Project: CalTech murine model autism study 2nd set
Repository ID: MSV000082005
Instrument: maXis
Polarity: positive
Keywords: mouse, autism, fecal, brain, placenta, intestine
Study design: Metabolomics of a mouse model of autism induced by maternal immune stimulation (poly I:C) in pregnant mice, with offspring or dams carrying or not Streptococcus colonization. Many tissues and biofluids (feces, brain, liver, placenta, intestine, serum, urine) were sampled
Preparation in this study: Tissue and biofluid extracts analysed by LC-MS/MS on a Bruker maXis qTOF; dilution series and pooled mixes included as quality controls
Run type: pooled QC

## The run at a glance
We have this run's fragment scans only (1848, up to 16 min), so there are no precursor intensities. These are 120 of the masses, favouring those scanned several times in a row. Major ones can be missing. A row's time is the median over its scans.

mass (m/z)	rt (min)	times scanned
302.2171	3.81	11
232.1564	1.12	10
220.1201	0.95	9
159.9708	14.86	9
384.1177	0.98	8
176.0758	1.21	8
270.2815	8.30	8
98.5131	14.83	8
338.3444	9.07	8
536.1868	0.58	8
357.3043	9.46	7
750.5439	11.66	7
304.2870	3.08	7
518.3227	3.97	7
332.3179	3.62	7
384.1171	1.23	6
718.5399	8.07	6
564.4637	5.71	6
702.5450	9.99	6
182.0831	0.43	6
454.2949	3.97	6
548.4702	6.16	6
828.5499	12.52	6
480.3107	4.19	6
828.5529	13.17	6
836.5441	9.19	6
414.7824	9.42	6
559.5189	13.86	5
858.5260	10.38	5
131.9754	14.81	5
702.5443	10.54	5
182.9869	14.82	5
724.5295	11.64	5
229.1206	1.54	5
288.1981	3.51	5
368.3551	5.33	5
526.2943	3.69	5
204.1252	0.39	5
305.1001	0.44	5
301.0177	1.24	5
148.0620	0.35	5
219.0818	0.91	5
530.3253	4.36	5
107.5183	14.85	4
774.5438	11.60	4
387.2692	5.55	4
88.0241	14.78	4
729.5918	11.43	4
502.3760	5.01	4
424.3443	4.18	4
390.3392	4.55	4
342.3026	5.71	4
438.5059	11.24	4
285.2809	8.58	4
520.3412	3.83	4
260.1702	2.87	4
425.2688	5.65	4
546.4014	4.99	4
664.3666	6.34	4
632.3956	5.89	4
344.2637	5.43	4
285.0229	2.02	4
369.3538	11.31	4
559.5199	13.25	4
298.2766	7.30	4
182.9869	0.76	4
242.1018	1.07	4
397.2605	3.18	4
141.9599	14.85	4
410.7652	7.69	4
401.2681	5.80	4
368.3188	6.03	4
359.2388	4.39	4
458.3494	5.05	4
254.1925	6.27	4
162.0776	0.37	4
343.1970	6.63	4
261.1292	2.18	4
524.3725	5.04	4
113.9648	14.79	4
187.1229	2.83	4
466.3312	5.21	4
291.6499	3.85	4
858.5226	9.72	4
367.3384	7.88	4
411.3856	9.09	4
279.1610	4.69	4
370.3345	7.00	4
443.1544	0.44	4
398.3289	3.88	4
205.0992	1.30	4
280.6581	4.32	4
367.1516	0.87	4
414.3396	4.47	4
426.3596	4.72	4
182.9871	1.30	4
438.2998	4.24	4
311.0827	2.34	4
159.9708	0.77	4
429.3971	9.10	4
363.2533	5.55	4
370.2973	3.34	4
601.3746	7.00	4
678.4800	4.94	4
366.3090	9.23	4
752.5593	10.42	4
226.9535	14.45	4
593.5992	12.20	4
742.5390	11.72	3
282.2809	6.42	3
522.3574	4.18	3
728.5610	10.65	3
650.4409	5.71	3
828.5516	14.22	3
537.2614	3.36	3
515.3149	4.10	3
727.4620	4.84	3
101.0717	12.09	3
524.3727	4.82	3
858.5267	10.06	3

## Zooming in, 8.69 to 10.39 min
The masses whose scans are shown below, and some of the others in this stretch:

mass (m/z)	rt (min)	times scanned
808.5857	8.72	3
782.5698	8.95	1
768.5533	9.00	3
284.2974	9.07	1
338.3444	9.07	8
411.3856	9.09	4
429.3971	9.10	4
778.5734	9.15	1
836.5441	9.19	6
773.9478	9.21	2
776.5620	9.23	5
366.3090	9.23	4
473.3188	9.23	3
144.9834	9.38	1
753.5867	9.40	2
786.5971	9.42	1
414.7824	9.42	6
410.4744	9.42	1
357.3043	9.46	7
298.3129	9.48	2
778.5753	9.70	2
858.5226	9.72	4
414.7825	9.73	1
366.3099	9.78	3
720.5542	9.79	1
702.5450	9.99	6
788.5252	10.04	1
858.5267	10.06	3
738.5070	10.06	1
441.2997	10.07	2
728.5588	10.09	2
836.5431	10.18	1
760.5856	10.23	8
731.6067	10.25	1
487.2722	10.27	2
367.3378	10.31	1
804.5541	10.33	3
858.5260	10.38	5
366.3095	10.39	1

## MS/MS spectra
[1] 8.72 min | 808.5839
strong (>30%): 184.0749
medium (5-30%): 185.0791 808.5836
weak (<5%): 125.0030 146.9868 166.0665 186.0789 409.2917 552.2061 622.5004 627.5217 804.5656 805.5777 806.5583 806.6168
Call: Ion C42H83NO11P+, likely [M+H]+ of C42H82NO11P; structure open. Confidence 0.86. Likely class: Glycerophospholipids.
Annotated peaks: m/z 184.0749 C5H15NO4P+; m/z 808.5836 C42H83NO11P+ (precursor)

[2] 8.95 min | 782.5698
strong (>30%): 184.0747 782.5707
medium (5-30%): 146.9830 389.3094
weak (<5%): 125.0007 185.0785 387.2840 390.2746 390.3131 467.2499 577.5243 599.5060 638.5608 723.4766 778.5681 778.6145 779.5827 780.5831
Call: The ion is C42H82NNaO8P+. Confidence 0.97. Likely class: Glycerophospholipids.
Annotated peaks: m/z 146.9830 C2H5NaO4P+; m/z 782.5707 C42H82NNaO8P+ (precursor)

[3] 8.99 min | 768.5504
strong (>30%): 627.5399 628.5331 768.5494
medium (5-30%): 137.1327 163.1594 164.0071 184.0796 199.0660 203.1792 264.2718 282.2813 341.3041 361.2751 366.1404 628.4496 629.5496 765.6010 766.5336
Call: No formula scored well. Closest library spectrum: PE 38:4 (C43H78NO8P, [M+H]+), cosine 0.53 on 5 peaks; too weak to name it.

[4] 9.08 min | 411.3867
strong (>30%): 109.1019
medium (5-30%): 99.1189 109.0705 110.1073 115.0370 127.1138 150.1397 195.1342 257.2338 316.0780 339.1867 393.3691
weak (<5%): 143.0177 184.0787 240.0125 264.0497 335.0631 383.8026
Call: Best ion formula, uncertain: C26H51O3+. A better scan would help confirm this. Confidence 0.84.
Annotated peaks: m/z 99.1189 C7H15+; m/z 109.1019 C8H13+; m/z 127.1138 C8H15O+

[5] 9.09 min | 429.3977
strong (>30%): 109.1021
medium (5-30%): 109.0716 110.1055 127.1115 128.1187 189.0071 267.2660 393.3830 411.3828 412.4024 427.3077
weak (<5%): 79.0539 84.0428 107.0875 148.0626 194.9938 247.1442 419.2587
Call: The ion is C26H53O4+. A better scan would help confirm this. Confidence 0.94.
Annotated peaks: m/z 109.1021 C8H13+; m/z 127.1115 C8H15O+; m/z 411.3828 C26H51O3+

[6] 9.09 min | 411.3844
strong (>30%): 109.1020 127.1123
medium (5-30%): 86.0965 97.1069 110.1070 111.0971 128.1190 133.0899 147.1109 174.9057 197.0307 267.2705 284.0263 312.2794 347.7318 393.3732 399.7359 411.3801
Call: Best ion formula, uncertain: C26H51O3+. Confidence 0.80.
Annotated peaks: m/z 109.1020 C8H13+; m/z 127.1123 C8H15O+; m/z 267.2705 C18H35O+; m/z 393.3732 C26H49O2+

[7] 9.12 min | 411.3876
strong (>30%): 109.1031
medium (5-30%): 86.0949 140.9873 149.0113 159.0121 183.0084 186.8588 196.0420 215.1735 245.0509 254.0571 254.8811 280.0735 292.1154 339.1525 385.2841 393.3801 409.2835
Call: Best ion formula, uncertain: C26H51O3+. A better scan would help confirm this. Some main peaks are unassigned, so the spectrum may be mixed.

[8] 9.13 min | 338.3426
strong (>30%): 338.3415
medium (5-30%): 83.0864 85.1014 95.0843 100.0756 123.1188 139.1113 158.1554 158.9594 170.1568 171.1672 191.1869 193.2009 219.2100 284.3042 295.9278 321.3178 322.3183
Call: Best ion formula, uncertain: C22H44NO+.

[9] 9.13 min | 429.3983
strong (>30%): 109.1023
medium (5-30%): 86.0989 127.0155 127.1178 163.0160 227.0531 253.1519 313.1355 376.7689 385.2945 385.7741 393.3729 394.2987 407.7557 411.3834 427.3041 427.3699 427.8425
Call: The ion is C26H53O4+. A better scan would help confirm this. Confidence 0.93.
Annotated peaks: m/z 109.1023 C8H13+; m/z 393.3729 C26H49O2+; m/z 411.3834 C26H51O3+

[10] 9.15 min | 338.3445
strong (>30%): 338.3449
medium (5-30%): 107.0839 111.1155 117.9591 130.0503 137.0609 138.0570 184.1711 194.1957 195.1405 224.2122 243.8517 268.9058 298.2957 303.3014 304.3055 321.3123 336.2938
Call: Best ion formula, uncertain: C22H44NO+. A better scan would help confirm this.

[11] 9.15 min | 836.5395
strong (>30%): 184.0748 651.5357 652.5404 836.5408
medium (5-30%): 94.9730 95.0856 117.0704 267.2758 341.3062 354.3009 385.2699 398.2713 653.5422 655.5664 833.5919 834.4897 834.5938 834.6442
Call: Best ion formula, uncertain: C46H79NO10P+.

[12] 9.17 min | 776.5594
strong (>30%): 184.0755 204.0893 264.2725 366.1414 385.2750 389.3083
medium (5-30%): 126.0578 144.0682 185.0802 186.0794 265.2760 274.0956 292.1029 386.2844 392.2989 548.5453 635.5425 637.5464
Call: Best ion formula, uncertain: C45H79NO7P+. A better scan would help confirm this. Confidence 0.65.
Annotated peaks: m/z 144.0682 C6H10NO3+; m/z 264.2725 C18H34N+; m/z 389.3083 C25H41O3+; m/z 548.5453 C36H70NO2+

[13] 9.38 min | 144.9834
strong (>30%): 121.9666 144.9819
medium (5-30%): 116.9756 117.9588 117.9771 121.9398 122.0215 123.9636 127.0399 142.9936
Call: Likely inorganic or metal-containing ion. Confidence 0.80.

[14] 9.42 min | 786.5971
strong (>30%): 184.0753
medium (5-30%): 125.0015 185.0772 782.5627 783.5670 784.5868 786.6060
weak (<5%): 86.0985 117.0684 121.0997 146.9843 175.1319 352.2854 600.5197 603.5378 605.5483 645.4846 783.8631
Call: Best ion formula, uncertain: C44H85NO8P+. Confidence 0.86. Likely class: Glycerophospholipids. A better scan would help confirm this.
Annotated peaks: m/z 125.0015 C2H6O4P+; m/z 786.6060 C44H85NO8P+ (precursor)

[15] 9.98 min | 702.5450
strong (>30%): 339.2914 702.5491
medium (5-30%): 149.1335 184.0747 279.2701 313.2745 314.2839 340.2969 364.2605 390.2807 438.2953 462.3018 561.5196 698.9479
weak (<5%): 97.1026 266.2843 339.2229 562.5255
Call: The ion is C39H77NO7P+. Confidence 0.96.
Annotated peaks: m/z 149.1335 C11H17+; m/z 184.0747 C5H15NO4P+; m/z 279.2701 C19H35O+; m/z 313.2745 C19H37O3+; m/z 339.2914 C21H39O3+; m/z 364.2605 C18H39NO4P+; m/z 390.2807 C20H41NO4P+; m/z 462.3018 C23H45NO6P+; m/z 702.5491 C39H77NO7P+ (precursor)

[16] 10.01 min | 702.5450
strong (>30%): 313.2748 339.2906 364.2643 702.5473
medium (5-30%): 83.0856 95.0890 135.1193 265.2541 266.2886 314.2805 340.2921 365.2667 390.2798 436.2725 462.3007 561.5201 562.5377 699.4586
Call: Lipid PE O-34:2 (C39H76NO7P, [M+H]+); chains and positions are not fixed. Confidence 0.92.
Annotated peaks: m/z 83.0856 C6H11+; m/z 135.1193 C10H15+; m/z 265.2541 C18H33O+; m/z 266.2886 C18H36N+; m/z 313.2748 C19H37O3+; m/z 339.2906 C21H39O3+; m/z 390.2798 C20H41NO4P+; m/z 462.3007 C23H45NO6P+; m/z 562.5377 C33H73NO3P+; m/z 702.5473 C39H77NO7P+ (precursor)

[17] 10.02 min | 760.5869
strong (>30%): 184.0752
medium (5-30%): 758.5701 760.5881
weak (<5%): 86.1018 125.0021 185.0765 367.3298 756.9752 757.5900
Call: PC 34:1, C42H82NO8P, [M+H]+; phosphatidylcholine by its class-specific fragments.
Annotated peaks: m/z 125.0021 C2H6O4P+; m/z 184.0752 C5H15NO4P+; m/z 760.5881 C42H83NO8P+ (precursor)

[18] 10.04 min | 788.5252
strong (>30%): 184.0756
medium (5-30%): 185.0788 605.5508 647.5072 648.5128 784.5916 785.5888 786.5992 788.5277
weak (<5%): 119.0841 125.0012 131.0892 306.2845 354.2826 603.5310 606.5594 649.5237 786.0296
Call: The ion is C45H75NO8P+. Confidence 0.92. Likely class: Glycerophospholipids.

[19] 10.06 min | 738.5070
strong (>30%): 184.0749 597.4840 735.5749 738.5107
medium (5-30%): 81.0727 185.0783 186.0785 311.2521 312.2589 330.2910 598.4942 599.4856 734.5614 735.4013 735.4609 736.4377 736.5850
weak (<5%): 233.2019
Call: The ion is C41H73NO8P+. Confidence 0.99. Likely class: Glycerophospholipids.
Annotated peaks: m/z 184.0749 C5H15NO4P+; m/z 312.2589 C18H34NO3+; m/z 738.5107 C41H73NO8P+ (precursor)

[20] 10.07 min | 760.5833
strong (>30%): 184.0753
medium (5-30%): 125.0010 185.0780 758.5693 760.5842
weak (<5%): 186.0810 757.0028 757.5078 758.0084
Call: Ion C42H83NO8P+, likely [M+H]+ of C42H82NO8P; structure open. Confidence 0.96. Likely class: Glycerophospholipids.
Annotated peaks: m/z 125.0010 C2H6O4P+; m/z 760.5842 C42H83NO8P+ (precursor)

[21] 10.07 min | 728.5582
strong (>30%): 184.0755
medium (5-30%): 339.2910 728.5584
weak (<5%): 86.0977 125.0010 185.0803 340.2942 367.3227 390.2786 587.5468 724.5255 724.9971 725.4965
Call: The ion is C41H79NO7P+. Confidence 0.98. Likely class: Glycerophospholipids.
Annotated peaks: m/z 339.2910 C21H39O3+; m/z 728.5584 C41H79NO7P+ (precursor)

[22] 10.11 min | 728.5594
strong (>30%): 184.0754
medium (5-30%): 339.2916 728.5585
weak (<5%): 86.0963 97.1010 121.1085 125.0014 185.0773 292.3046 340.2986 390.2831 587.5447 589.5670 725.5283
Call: The ion is C41H79NO7P+. Confidence 0.98. Likely class: Glycerophospholipids.
Annotated peaks: m/z 339.2916 C21H39O3+; m/z 728.5585 C41H79NO7P+ (precursor)

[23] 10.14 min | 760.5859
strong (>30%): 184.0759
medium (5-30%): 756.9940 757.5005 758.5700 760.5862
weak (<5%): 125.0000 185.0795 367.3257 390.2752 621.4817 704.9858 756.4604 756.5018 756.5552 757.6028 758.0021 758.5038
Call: PC 34:1, C42H82NO8P, [M+H]+; phosphatidylcholine by its class-specific fragments.

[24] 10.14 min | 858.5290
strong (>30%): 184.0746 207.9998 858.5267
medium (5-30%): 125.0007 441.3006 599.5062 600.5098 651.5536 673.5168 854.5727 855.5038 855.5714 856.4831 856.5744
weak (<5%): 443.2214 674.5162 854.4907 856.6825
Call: The ion is C46H78NNaO10P+. Confidence 0.95. Likely class: Glycerophospholipids. Another ion of the same compound would help confirm this.
Annotated peaks: m/z 207.9998 C3H8NNaO6P+; m/z 858.5267 C46H78NNaO10P+ (precursor)

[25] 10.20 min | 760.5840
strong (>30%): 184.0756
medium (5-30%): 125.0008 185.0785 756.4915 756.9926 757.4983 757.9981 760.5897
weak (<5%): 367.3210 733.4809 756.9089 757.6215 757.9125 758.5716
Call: [M+H]+ of PC 34:1, C42H82NO8P (rule-based lipid annotation). Sum composition; the individual chains are not resolved.
Annotated peaks: m/z 125.0008 C2H6O4P+; m/z 760.5897 C42H83NO8P+ (precursor)

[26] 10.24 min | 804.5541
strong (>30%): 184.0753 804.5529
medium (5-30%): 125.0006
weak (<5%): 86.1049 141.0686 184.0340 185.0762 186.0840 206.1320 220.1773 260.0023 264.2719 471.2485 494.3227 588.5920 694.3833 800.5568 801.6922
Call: Lipid: PC 38:7 (C46H78NO8P, [M+H]+).
Annotated peaks: m/z 125.0006 C2H6O4P+; m/z 804.5529 C46H79NO8P+ (precursor)

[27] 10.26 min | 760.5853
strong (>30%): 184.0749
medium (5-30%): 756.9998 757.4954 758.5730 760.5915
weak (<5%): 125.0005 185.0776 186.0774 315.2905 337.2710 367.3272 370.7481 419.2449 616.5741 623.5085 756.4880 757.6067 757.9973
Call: Lipid: PC 34:1 (C42H82NO8P, [M+H]+).
Annotated peaks: m/z 184.0749 C5H15NO4P+; m/z 760.5915 C42H83NO8P+ (precursor)

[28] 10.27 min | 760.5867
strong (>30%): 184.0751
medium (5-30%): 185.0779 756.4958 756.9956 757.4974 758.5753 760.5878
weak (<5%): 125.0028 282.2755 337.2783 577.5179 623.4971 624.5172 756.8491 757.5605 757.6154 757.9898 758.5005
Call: PC 34:1, C42H82NO8P, [M+H]+; phosphatidylcholine by its class-specific fragments. Only the total of carbons and double bonds is known.
Annotated peaks: m/z 184.0751 C5H15NO4P+; m/z 760.5878 C42H83NO8P+ (precursor)

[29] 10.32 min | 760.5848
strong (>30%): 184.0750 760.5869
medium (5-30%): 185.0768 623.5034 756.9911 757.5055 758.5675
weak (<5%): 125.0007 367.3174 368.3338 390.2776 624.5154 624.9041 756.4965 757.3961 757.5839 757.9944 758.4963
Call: phosphatidylcholine; PC 34:1; C42H82NO8P; [M+H]+. Only the total of carbons and double bonds is known.
Annotated peaks: m/z 125.0007 C2H6O4P+; m/z 184.0750 C5H15NO4P+; m/z 760.5869 C42H83NO8P+ (precursor)

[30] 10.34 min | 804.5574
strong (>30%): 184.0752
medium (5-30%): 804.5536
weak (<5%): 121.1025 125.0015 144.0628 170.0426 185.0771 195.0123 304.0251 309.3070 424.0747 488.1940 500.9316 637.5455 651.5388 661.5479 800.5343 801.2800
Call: phosphatidylcholine; PC 38:7; C46H78NO8P; [M+H]+. Sum composition; the individual chains are not resolved.

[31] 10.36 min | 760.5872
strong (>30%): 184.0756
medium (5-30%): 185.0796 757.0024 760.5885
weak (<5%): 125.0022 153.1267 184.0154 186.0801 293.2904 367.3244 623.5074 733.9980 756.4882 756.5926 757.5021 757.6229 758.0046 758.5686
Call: [M+H]+ of PC 34:1, C42H82NO8P (rule-based lipid annotation). Sum composition; the individual chains are not resolved.

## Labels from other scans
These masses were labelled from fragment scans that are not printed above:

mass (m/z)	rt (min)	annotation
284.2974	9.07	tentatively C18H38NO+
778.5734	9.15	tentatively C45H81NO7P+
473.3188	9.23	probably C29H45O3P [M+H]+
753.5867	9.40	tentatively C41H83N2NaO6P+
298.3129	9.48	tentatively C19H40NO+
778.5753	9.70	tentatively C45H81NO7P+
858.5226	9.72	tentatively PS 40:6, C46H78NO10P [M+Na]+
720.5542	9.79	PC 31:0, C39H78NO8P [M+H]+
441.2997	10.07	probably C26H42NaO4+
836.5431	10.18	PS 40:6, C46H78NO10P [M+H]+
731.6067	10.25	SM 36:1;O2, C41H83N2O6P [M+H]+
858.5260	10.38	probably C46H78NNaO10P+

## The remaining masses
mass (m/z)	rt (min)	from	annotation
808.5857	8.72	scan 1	probably C42H82NO11P [M+H]+
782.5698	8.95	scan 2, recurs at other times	C42H82NNaO8P+ (perhaps background, or a peak's tail)
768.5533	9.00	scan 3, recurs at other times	unlabelled (perhaps background, or a peak's tail)
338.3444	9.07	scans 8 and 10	tentatively C22H44NO+
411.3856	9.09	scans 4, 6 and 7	tentatively C26H51O3+
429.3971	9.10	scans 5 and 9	probably C26H53O4+
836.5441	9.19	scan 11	tentatively C46H79NO10P+
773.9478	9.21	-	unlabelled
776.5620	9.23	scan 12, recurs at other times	tentatively C45H79NO7P+ (perhaps background, or a peak's tail)
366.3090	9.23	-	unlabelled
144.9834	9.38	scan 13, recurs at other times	probably an inorganic or metal-containing ion (perhaps background, or a peak's tail)
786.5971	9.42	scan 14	tentatively C44H85NO8P+
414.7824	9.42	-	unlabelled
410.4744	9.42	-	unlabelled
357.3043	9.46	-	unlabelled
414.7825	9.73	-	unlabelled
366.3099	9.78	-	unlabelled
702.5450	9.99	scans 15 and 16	PE O-34:2, C39H76NO7P [M+H]+
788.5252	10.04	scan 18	C45H75NO8P+
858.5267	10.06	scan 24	probably C46H78NNaO10P+
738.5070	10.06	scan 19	C41H73NO8P+
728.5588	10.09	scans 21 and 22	C41H79NO7P+
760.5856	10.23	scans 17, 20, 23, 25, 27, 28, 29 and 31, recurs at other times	PC 34:1, C42H82NO8P [M+H]+ (perhaps background, or a peak's tail)
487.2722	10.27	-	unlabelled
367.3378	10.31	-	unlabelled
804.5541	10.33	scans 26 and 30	PC 38:7, C46H78NO8P [M+H]+
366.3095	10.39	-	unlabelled